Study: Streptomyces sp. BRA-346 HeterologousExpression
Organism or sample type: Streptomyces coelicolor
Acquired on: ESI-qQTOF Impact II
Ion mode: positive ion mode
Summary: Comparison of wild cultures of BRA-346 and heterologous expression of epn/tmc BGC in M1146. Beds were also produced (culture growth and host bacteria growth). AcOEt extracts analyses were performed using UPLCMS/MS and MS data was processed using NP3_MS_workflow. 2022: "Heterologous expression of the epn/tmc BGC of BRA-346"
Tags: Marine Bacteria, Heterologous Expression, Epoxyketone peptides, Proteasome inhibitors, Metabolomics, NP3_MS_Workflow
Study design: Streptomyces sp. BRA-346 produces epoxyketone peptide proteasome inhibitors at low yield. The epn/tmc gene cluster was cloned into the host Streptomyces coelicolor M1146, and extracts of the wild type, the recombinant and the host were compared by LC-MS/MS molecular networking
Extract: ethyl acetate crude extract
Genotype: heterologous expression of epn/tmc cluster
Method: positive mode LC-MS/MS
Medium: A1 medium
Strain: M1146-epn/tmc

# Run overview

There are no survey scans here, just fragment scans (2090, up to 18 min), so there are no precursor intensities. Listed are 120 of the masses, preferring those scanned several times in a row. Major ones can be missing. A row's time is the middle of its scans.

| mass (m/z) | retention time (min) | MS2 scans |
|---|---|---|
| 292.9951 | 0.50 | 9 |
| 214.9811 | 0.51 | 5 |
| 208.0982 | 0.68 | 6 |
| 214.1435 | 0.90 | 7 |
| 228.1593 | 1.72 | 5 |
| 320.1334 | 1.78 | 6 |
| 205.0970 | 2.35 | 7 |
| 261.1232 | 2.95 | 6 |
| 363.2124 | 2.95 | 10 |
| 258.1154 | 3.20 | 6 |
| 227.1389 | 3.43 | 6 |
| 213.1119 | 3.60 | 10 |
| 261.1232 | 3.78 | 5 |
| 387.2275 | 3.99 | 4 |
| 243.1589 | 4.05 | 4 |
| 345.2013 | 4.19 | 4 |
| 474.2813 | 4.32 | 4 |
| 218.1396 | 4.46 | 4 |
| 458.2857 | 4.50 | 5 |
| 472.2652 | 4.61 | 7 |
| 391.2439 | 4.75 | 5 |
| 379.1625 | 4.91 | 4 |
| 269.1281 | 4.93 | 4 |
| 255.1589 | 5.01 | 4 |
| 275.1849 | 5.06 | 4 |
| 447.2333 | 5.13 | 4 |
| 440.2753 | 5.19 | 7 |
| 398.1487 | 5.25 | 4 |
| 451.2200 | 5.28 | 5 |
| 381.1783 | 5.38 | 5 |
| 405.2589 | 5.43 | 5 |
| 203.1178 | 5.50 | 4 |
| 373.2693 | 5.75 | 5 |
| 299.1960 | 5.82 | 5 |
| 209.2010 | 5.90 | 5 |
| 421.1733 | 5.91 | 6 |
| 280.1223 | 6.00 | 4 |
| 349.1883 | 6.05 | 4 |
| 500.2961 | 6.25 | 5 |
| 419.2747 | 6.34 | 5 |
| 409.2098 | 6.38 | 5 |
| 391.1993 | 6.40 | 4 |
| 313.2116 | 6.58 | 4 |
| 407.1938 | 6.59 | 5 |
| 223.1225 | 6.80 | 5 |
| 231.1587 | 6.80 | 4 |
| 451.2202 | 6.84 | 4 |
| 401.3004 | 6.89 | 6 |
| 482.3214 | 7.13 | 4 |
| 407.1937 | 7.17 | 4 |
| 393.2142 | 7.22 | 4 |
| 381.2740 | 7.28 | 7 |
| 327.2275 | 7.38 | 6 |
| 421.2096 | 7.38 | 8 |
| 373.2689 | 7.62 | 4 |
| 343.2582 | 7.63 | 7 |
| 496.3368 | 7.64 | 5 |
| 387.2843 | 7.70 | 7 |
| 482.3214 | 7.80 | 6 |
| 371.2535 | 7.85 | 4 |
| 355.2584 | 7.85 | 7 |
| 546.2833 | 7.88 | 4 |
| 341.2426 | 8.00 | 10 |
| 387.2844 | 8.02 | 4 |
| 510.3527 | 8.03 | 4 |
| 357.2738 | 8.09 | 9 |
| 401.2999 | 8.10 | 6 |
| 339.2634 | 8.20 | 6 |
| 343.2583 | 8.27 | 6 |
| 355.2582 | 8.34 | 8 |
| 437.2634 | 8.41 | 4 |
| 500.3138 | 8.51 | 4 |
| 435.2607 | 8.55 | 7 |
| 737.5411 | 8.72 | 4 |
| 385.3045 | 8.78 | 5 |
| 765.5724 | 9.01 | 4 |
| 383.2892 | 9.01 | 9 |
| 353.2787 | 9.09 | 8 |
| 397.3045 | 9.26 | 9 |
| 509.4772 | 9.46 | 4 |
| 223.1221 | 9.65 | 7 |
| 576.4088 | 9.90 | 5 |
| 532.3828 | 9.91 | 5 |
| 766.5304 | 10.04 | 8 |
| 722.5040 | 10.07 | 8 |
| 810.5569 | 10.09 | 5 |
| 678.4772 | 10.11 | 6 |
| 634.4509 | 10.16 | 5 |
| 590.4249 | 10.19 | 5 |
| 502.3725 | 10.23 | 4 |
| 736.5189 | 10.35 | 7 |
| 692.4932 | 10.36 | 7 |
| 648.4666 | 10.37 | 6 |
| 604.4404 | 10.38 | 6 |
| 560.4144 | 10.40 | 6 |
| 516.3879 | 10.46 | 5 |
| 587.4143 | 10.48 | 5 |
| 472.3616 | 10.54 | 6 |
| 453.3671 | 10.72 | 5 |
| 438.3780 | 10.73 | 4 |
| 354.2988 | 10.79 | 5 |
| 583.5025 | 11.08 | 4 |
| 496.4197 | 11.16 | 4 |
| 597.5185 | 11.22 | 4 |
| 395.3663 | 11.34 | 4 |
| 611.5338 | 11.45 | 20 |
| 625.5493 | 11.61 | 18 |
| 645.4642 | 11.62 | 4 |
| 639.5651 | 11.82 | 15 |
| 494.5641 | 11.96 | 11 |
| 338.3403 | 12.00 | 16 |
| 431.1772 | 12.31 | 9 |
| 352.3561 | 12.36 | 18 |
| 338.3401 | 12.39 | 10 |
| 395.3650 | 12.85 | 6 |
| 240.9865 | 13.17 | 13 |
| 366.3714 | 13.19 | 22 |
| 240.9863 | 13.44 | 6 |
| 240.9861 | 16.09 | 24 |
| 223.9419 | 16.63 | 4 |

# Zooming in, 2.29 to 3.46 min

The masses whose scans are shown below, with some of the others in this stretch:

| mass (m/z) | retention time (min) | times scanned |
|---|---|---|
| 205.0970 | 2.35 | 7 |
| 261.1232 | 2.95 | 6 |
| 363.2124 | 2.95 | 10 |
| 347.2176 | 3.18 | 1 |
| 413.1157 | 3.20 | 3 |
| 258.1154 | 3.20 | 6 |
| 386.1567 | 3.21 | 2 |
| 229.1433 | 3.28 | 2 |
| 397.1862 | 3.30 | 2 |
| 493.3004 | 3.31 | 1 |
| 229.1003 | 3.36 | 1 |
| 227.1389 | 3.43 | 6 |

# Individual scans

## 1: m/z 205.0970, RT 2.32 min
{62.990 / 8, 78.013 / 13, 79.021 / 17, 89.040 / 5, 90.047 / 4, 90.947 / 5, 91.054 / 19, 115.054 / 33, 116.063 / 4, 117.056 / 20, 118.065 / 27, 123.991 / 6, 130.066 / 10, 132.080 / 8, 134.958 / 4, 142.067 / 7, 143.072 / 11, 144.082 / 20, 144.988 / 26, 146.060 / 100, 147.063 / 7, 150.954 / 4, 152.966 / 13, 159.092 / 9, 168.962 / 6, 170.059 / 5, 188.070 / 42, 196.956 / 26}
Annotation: Level 3: C11H12N2O2 | [M+H]+ | Tryptophan or isomer | NC(Cc1c[nH]c2ccccc12)C(=O)O.
Fragment ions: 188.070 C11H10NO2+; 170.059 C11H8NO+; 159.092 C10H11N2+; 146.060 C9H8NO+; 144.082 C10H10N+; 132.080 C9H10N+; 130.066 C9H8N+; 118.065 C8H8N+; 115.054 C9H7+; 91.054 C7H7+

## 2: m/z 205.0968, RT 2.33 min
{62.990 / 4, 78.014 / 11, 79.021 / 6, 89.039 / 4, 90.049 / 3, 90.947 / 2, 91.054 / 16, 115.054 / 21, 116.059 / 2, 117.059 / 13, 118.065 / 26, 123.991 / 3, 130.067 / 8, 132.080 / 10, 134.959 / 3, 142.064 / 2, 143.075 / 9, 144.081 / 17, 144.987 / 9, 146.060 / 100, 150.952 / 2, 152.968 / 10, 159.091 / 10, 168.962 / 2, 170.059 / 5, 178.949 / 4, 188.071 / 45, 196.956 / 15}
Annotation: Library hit: Tryptophan; C11H12N2O2; [M+H]+; NC(Cc1c[nH]c2ccccc12)C(=O)O. Belongs to Organoheterocyclic compounds > Indoles and derivatives.
Fragment ions: 188.071 C11H10NO2+; 170.059 C11H8NO+; 159.091 C10H11N2+ tryptophan immonium; 146.060 C9H8NO+; 144.081 C10H10N+; 142.064 C10H8N+; 132.080 C9H10N+ from *Cc1c[nH]c2ccccc12; 118.065 C8H8N+ from *c1c[nH]c2ccccc12; 115.054 C9H7+; 91.054 C7H7+

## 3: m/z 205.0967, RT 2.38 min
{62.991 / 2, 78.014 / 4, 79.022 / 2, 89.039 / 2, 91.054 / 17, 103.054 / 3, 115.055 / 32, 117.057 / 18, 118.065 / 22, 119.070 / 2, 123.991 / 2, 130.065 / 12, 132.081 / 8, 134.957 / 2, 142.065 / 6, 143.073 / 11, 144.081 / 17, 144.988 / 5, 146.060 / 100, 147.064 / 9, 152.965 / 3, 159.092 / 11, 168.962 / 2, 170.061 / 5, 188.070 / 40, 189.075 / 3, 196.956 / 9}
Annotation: Putatively Tryptophan (C11H12N2O2, [M+H]+): NC(Cc1c[nH]c2ccccc12)C(=O)O.
Fragment ions: 188.070 C11H10NO2+; 170.061 C11H8NO+; 159.092 C10H11N2+ tryptophan immonium; 146.060 C9H8NO+; 144.081 C10H10N+; 142.065 C10H8N+; 132.081 C9H10N+ from *Cc1c[nH]c2ccccc12; 130.065 C9H8N+ indolylmethyl (quinolinium); 118.065 C8H8N+ from *c1c[nH]c2ccccc12; 115.055 C9H7+; 91.054 C7H7+

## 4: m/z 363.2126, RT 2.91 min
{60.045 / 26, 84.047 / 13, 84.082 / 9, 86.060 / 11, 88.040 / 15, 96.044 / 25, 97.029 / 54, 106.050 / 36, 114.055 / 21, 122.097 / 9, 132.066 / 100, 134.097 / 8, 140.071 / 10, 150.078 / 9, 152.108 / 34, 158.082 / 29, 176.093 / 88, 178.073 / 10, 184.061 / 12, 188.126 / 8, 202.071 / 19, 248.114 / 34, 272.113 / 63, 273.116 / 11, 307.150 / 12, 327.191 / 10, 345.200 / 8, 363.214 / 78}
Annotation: Best ion formula, uncertain: C16H31N2O7+.
Fragment ions: 363.214 precursor; 345.200 C16H29N2O6+; 327.191 C16H27N2O5+; 307.150 C12H23N2O7+; 248.114 C10H18NO6+; 202.071 C8H12NO5+; 188.126 C9H18NO3+; 184.061 C8H10NO4+; 176.093 C7H14NO4+; 158.082 C7H12NO3+; 152.108 C9H14NO+; 140.071 C7H10NO2+; 134.097 C9H12N+; 132.066 C5H10NO3+; 122.097 C8H12N+; 114.055 C5H8NO2+; 106.050 C3H8NO3+; 97.029 C5H5O2+; 96.044 C5H6NO+; 88.040 C3H6NO2+; 86.060 C4H8NO+; 84.082 C5H10N+; 60.045 C2H6NO+

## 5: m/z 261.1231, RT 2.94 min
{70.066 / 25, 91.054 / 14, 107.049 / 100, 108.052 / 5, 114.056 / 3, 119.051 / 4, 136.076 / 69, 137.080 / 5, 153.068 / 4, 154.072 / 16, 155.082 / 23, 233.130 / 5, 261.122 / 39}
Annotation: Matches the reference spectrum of cyclo(tyrosyl-prolyl). Formula C14H16N2O3, ion [M+H]+, structure O=C1C(Cc2ccc(O)cc2)N=C(O)C2CCCN12. Regioisomers cannot be ruled out by MS2. (Carboxylic acids and derivatives).
Fragment ions: 261.122 precursor; 233.130 C13H17N2O2+; 155.082 C7H11N2O2+ from *C1N=C(O)C2CCCN2C1=O; 136.076 C8H10NO+ tyrosine immonium; 114.056 C5H8NO2+; 107.049 C7H7O+ hydroxybenzyl; 91.054 C7H7+ benzyl/tropylium; 70.066 C4H8N+ pyrrolinium (proline/pyrrolidine immonium)

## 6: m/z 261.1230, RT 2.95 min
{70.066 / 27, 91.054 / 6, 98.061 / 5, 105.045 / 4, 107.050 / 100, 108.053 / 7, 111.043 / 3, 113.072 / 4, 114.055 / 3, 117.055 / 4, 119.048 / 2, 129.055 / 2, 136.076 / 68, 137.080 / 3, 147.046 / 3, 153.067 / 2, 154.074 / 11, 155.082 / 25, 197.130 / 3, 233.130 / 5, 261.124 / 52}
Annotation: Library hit: cyclo(tyrosyl-prolyl); C14H16N2O3; [M+H]+; O=C1C(Cc2ccc(O)cc2)N=C(O)C2CCCN12.
Fragment ions: 261.124 precursor; 233.130 C13H17N2O2+; 155.082 C7H11N2O2+ from *C1N=C(O)C2CCCN2C1=O; 153.067 C7H9N2O2+ from *C1N=C(O)C2CCCN2C1=O; 136.076 C8H10NO+ tyrosine immonium; 119.048 C8H7O+; 114.055 C5H8NO2+; 113.072 C5H9N2O+; 107.050 C7H7O+ hydroxybenzyl; 105.045 C6H5N2+; 98.061 C5H8NO+; 91.054 C7H7+ benzyl/tropylium; 70.066 C4H8N+ pyrrolinium (proline/pyrrolidine immonium)

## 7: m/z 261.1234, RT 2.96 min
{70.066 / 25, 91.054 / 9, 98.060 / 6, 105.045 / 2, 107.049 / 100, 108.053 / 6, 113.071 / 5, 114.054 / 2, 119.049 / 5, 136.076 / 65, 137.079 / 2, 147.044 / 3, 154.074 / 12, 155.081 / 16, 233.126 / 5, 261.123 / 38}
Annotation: Neutral formula C14H16N2O3 ([M+H]+); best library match cyclo(tyrosyl-prolyl), SMILES O=C1C(Cc2ccc(O)cc2)N=C(O)C2CCCN12. (Organic acids and derivatives / Carboxylic acids and derivatives).
Fragment ions: 261.123 precursor; 233.126 C13H17N2O2+; 155.081 C7H11N2O2+ from *C1N=C(O)C2CCCN2C1=O; 147.044 C9H7O2+; 136.076 C8H10NO+ tyrosine immonium; 119.049 C8H7O+; 114.054 C5H8NO2+; 113.071 C5H9N2O+; 107.049 C7H7O+ hydroxybenzyl; 105.045 C6H5N2+; 98.060 C5H8NO+; 91.054 C7H7+ benzyl/tropylium; 70.066 C4H8N+ pyrrolinium (proline/pyrrolidine immonium)

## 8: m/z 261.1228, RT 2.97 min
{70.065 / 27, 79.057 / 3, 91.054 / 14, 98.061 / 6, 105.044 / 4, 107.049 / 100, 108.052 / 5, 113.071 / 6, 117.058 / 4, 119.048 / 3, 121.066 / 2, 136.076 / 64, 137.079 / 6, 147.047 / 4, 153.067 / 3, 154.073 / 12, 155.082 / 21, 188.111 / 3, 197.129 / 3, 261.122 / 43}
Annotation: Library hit: cyclo(tyrosyl-prolyl); C14H16N2O3; [M+H]+; O=C1C(Cc2ccc(O)cc2)N=C(O)C2CCCN12.
Fragment ions: 261.122 precursor; 155.082 C7H11N2O2+ from *C1N=C(O)C2CCCN2C1=O; 153.067 C7H9N2O2+ from *C1N=C(O)C2CCCN2C1=O; 136.076 C8H10NO+ tyrosine immonium; 119.048 C8H7O+; 113.071 C5H9N2O+; 107.049 C7H7O+ hydroxybenzyl; 105.044 C6H5N2+; 98.061 C5H8NO+; 91.054 C7H7+ benzyl/tropylium; 70.065 C4H8N+ pyrrolinium (proline/pyrrolidine immonium)

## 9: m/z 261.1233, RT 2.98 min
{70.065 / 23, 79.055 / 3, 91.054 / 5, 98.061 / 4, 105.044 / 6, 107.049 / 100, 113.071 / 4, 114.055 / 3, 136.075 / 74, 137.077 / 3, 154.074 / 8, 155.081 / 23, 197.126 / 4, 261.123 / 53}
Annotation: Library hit: cyclo(tyrosyl-prolyl); C14H16N2O3; [M+H]+; O=C1C(Cc2ccc(O)cc2)N=C(O)C2CCCN12. Compound class: Carboxylic acids and derivatives.
Fragment ions: 261.123 precursor; 155.081 C7H11N2O2+ from *C1N=C(O)C2CCCN2C1=O; 136.075 C8H10NO+ tyrosine immonium; 114.055 C5H8NO2+; 113.071 C5H9N2O+; 107.049 C7H7O+ hydroxybenzyl; 105.044 C6H5N2+; 91.054 C7H7+ benzyl/tropylium; 79.055 C6H7+; 70.065 C4H8N+ pyrrolinium (proline/pyrrolidine immonium)

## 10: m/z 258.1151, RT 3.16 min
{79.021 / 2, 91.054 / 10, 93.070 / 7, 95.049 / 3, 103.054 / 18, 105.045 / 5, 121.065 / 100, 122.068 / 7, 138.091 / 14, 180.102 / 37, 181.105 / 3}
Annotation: Ion formula C12H20NO3S+; adduct and structure open.
Fragment ions: 180.102 C10H14NO2+; 138.091 C8H12NO+; 121.065 C8H9O+; 103.054 C8H7+; 93.070 C7H9+; 91.054 C7H7+

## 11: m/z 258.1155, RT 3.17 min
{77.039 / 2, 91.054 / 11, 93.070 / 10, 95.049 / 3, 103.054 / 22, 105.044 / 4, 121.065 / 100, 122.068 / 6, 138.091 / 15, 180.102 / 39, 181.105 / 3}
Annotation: Ion formula C12H20NO3S+; adduct and structure open.
Fragment ions: 180.102 C10H14NO2+; 138.091 C8H12NO+; 121.065 C8H9O+; 103.054 C8H7+; 93.070 C7H9+; 91.054 C7H7+

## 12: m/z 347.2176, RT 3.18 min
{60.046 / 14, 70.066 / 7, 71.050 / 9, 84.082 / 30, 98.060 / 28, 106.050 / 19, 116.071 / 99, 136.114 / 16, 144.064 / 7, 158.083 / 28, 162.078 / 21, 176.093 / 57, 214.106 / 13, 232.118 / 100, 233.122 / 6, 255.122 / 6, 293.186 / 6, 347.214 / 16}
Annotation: Formula candidates: C16H31N2O6+ 0.57. The first would be C16H30N2O6 as [M+H]+. If C16H31N2O6+: assigned ions: 293.186 C16H25N2O3+, 255.122 C13H19O5+, 232.118 C10H18NO5+, 214.106 C10H16NO4+, 176.093 C7H14NO4+, 144.064 C6H10NO3+, 116.071 C5H10NO2+, 106.050 C3H8NO3+, 98.060 C5H8NO+, 84.082 C5H10N+, 71.050 C4H7O+, 70.066 C4H8N+, 60.046 C2H6NO+. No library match.

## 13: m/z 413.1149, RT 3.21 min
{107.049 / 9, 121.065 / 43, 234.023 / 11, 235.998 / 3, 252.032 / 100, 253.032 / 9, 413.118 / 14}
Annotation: Formula candidates: C21H21N2O5S+ 0.18. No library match.

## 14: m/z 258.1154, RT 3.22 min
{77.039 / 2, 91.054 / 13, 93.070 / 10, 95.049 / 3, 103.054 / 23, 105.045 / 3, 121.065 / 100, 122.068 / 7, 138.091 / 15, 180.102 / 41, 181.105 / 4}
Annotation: Ion formula C12H20NO3S+; adduct and structure open.
Fragment ions: 180.102 C10H14NO2+; 138.091 C8H12NO+; 121.065 C8H9O+; 103.054 C8H7+; 93.070 C7H9+; 91.054 C7H7+

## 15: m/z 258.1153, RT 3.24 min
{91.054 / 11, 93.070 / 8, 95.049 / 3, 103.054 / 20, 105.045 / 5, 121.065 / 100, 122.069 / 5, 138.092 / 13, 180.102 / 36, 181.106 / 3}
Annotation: Ion formula C12H20NO3S+; adduct and structure open.
Fragment ions: 180.102 C10H14NO2+; 138.092 C8H12NO+; 121.065 C8H9O+; 103.054 C8H7+; 93.070 C7H9+; 91.054 C7H7+

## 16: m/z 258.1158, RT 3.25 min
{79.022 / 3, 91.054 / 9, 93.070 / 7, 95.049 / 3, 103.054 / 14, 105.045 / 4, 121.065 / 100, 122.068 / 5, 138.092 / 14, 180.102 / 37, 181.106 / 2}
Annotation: Ion formula C12H20NO3S+; adduct and structure open.
Fragment ions: 180.102 C10H14NO2+; 138.092 C8H12NO+; 121.065 C8H9O+; 103.054 C8H7+; 93.070 C7H9+; 91.054 C7H7+

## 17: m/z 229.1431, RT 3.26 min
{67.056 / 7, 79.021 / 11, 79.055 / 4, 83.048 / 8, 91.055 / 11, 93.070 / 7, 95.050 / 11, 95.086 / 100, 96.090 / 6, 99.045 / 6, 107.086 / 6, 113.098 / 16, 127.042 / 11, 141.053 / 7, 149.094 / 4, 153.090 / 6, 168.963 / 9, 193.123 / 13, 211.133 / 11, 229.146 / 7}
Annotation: Ion formula C12H21O4+; adduct and structure open.
Fragment ions: 211.133 C12H19O3+; 193.123 C12H17O2+; 153.090 C9H13O2+; 141.053 C7H9O3+; 107.086 C8H11+; 99.045 C5H7O2+; 95.086 C7H11+; 95.050 C6H7O+; 93.070 C7H9+; 91.055 C7H7+; 83.048 C5H7O+; 79.055 C6H7+

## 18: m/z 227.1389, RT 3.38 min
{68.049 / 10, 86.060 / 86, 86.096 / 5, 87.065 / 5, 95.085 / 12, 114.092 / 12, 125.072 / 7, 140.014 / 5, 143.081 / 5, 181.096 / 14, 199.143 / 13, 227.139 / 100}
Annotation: Ion C11H19N2O3+, likely [M+H]+ of C11H18N2O3; structure open.
Fragment ions: 227.139 precursor; 199.143 C10H19N2O2+; 181.096 C9H13N2O2+; 143.081 C6H11N2O2+; 125.072 C6H9N2O+; 114.092 C6H12NO+; 95.085 C7H11+; 86.096 C5H12N+; 86.060 C4H8NO+; 68.049 C4H6N+

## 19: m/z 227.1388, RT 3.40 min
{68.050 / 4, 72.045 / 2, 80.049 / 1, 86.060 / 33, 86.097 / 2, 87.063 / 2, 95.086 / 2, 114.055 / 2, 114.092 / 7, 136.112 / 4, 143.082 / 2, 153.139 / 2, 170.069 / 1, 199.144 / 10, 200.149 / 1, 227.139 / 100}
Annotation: Level 2: cyclo(L-Leu-L-4-Hyp) | C11H18N2O3 | [M+H]+ | CC(C)CC1NC(=O)C2CC(O)CN2C1=O Isomers are not excluded. Belongs to Carboxylic acids and derivatives.
Fragment ions: 227.139 precursor; 199.144 C10H19N2O2+; 153.139 C9H17N2+; 143.082 C6H11N2O2+; 136.112 C9H14N+; 114.092 C6H12NO+; 114.055 C5H8NO2+; 86.097 C5H12N+; 86.060 C4H8NO+; 80.049 C5H6N+; 72.045 C3H6NO+; 68.050 C4H6N+

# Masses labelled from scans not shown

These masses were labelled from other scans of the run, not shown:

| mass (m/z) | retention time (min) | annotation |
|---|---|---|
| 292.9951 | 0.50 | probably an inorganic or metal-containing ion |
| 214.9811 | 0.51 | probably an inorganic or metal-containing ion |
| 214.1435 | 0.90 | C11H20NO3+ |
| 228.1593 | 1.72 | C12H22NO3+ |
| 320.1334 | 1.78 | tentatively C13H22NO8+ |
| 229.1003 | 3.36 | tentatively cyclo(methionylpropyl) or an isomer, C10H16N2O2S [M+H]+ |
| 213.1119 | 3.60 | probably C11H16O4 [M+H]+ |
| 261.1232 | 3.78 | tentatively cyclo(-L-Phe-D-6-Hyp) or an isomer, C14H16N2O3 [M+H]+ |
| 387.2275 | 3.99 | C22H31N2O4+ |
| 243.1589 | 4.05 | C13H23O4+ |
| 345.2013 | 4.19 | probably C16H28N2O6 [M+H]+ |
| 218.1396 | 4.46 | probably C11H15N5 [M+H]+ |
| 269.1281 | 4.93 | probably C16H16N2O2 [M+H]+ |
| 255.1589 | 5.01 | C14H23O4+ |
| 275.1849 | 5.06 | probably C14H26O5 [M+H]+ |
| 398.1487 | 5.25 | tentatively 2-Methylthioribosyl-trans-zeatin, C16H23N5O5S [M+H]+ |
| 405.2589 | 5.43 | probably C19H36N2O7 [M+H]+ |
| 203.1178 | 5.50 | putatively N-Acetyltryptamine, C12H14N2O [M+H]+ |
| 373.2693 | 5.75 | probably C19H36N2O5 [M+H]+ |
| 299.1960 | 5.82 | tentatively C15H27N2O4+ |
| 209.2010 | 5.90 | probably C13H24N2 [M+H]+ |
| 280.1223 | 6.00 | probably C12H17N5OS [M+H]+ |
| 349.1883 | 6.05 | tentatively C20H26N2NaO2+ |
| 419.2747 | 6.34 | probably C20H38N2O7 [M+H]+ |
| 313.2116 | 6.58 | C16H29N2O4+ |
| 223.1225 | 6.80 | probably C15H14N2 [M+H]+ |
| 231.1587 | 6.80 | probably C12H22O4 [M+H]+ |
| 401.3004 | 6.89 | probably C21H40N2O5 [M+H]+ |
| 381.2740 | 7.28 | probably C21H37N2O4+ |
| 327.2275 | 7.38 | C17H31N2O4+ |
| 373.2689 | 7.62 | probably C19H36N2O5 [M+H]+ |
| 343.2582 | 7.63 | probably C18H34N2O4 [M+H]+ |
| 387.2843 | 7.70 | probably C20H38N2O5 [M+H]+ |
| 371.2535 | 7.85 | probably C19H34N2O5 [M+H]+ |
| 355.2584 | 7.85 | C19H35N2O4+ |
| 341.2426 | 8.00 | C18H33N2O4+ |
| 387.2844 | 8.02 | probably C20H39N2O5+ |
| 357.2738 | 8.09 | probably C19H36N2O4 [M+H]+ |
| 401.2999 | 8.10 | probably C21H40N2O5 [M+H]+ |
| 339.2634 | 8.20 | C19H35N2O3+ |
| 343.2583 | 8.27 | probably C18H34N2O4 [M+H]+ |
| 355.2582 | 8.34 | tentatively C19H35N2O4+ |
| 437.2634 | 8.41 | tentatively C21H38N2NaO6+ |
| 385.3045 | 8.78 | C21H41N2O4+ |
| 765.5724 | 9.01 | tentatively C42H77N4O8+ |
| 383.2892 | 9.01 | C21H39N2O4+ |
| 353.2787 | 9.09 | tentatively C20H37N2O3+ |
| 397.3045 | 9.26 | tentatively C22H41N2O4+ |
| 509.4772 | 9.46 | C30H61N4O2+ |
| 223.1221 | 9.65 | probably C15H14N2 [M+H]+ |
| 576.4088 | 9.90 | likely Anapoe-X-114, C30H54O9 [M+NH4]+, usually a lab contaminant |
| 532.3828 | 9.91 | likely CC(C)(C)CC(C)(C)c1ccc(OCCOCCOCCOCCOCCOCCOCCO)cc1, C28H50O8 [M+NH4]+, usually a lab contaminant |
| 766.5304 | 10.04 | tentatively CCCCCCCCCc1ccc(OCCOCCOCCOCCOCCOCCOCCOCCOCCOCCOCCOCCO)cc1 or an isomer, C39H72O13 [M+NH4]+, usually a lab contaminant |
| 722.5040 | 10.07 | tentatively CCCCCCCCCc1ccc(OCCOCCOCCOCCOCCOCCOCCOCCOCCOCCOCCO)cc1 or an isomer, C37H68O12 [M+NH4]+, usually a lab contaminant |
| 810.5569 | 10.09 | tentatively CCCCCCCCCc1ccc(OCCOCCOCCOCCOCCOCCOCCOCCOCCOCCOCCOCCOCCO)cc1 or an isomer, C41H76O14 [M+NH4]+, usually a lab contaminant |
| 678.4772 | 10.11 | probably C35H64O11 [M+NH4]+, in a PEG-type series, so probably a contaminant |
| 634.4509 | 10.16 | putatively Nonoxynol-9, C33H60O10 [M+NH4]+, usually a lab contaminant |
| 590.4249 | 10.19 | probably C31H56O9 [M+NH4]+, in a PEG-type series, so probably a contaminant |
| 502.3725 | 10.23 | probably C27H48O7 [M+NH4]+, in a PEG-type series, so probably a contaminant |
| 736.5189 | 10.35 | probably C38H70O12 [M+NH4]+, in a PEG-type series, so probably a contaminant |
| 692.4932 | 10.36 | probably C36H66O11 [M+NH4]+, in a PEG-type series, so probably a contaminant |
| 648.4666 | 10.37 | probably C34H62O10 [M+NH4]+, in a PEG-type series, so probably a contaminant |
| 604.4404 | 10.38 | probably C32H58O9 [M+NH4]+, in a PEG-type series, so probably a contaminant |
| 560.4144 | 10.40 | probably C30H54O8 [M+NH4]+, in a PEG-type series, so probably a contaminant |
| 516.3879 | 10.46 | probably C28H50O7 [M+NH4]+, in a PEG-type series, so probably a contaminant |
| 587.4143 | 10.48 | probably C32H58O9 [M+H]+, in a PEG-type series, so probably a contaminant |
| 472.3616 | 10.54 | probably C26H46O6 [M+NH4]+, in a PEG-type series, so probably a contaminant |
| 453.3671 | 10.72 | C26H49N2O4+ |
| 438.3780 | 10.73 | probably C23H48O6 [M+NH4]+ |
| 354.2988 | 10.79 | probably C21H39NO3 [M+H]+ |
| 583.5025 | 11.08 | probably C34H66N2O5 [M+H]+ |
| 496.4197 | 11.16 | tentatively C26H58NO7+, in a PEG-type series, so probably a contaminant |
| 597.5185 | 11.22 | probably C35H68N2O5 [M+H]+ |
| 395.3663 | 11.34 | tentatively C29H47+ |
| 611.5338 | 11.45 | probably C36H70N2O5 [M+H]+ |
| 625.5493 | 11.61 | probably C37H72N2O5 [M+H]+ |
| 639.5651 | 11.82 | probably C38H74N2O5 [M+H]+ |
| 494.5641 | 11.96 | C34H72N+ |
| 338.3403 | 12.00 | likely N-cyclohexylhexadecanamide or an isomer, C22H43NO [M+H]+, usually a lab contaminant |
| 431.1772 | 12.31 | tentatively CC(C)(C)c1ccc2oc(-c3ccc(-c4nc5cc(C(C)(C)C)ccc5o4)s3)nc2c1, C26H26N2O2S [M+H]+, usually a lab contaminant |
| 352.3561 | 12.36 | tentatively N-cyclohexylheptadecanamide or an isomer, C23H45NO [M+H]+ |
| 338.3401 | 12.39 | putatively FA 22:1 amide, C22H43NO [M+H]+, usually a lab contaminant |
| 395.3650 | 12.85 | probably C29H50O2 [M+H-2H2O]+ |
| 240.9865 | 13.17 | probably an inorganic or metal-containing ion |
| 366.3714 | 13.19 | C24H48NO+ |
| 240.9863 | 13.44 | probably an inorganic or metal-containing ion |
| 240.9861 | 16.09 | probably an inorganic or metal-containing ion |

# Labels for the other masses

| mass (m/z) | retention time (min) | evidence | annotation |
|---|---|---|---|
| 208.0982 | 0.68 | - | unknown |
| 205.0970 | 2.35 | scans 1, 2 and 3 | putatively Tryptophan, C11H12N2O2 [M+H]+ |
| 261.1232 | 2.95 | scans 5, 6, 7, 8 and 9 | putatively cyclo(tyrosyl-prolyl), C14H16N2O3 [M+H]+ |
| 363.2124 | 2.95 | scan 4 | tentatively C16H31N2O7+ |
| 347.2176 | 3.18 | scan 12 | unknown |
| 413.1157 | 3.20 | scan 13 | unknown |
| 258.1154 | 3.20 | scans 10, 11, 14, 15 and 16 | C12H20NO3S+ |
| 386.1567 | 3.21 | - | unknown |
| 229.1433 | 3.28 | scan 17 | C12H21O4+ |
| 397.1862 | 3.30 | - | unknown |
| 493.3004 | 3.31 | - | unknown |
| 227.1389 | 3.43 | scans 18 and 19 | putatively cyclo(L-Leu-L-4-Hyp) or an isomer, C11H18N2O3 [M+H]+ |
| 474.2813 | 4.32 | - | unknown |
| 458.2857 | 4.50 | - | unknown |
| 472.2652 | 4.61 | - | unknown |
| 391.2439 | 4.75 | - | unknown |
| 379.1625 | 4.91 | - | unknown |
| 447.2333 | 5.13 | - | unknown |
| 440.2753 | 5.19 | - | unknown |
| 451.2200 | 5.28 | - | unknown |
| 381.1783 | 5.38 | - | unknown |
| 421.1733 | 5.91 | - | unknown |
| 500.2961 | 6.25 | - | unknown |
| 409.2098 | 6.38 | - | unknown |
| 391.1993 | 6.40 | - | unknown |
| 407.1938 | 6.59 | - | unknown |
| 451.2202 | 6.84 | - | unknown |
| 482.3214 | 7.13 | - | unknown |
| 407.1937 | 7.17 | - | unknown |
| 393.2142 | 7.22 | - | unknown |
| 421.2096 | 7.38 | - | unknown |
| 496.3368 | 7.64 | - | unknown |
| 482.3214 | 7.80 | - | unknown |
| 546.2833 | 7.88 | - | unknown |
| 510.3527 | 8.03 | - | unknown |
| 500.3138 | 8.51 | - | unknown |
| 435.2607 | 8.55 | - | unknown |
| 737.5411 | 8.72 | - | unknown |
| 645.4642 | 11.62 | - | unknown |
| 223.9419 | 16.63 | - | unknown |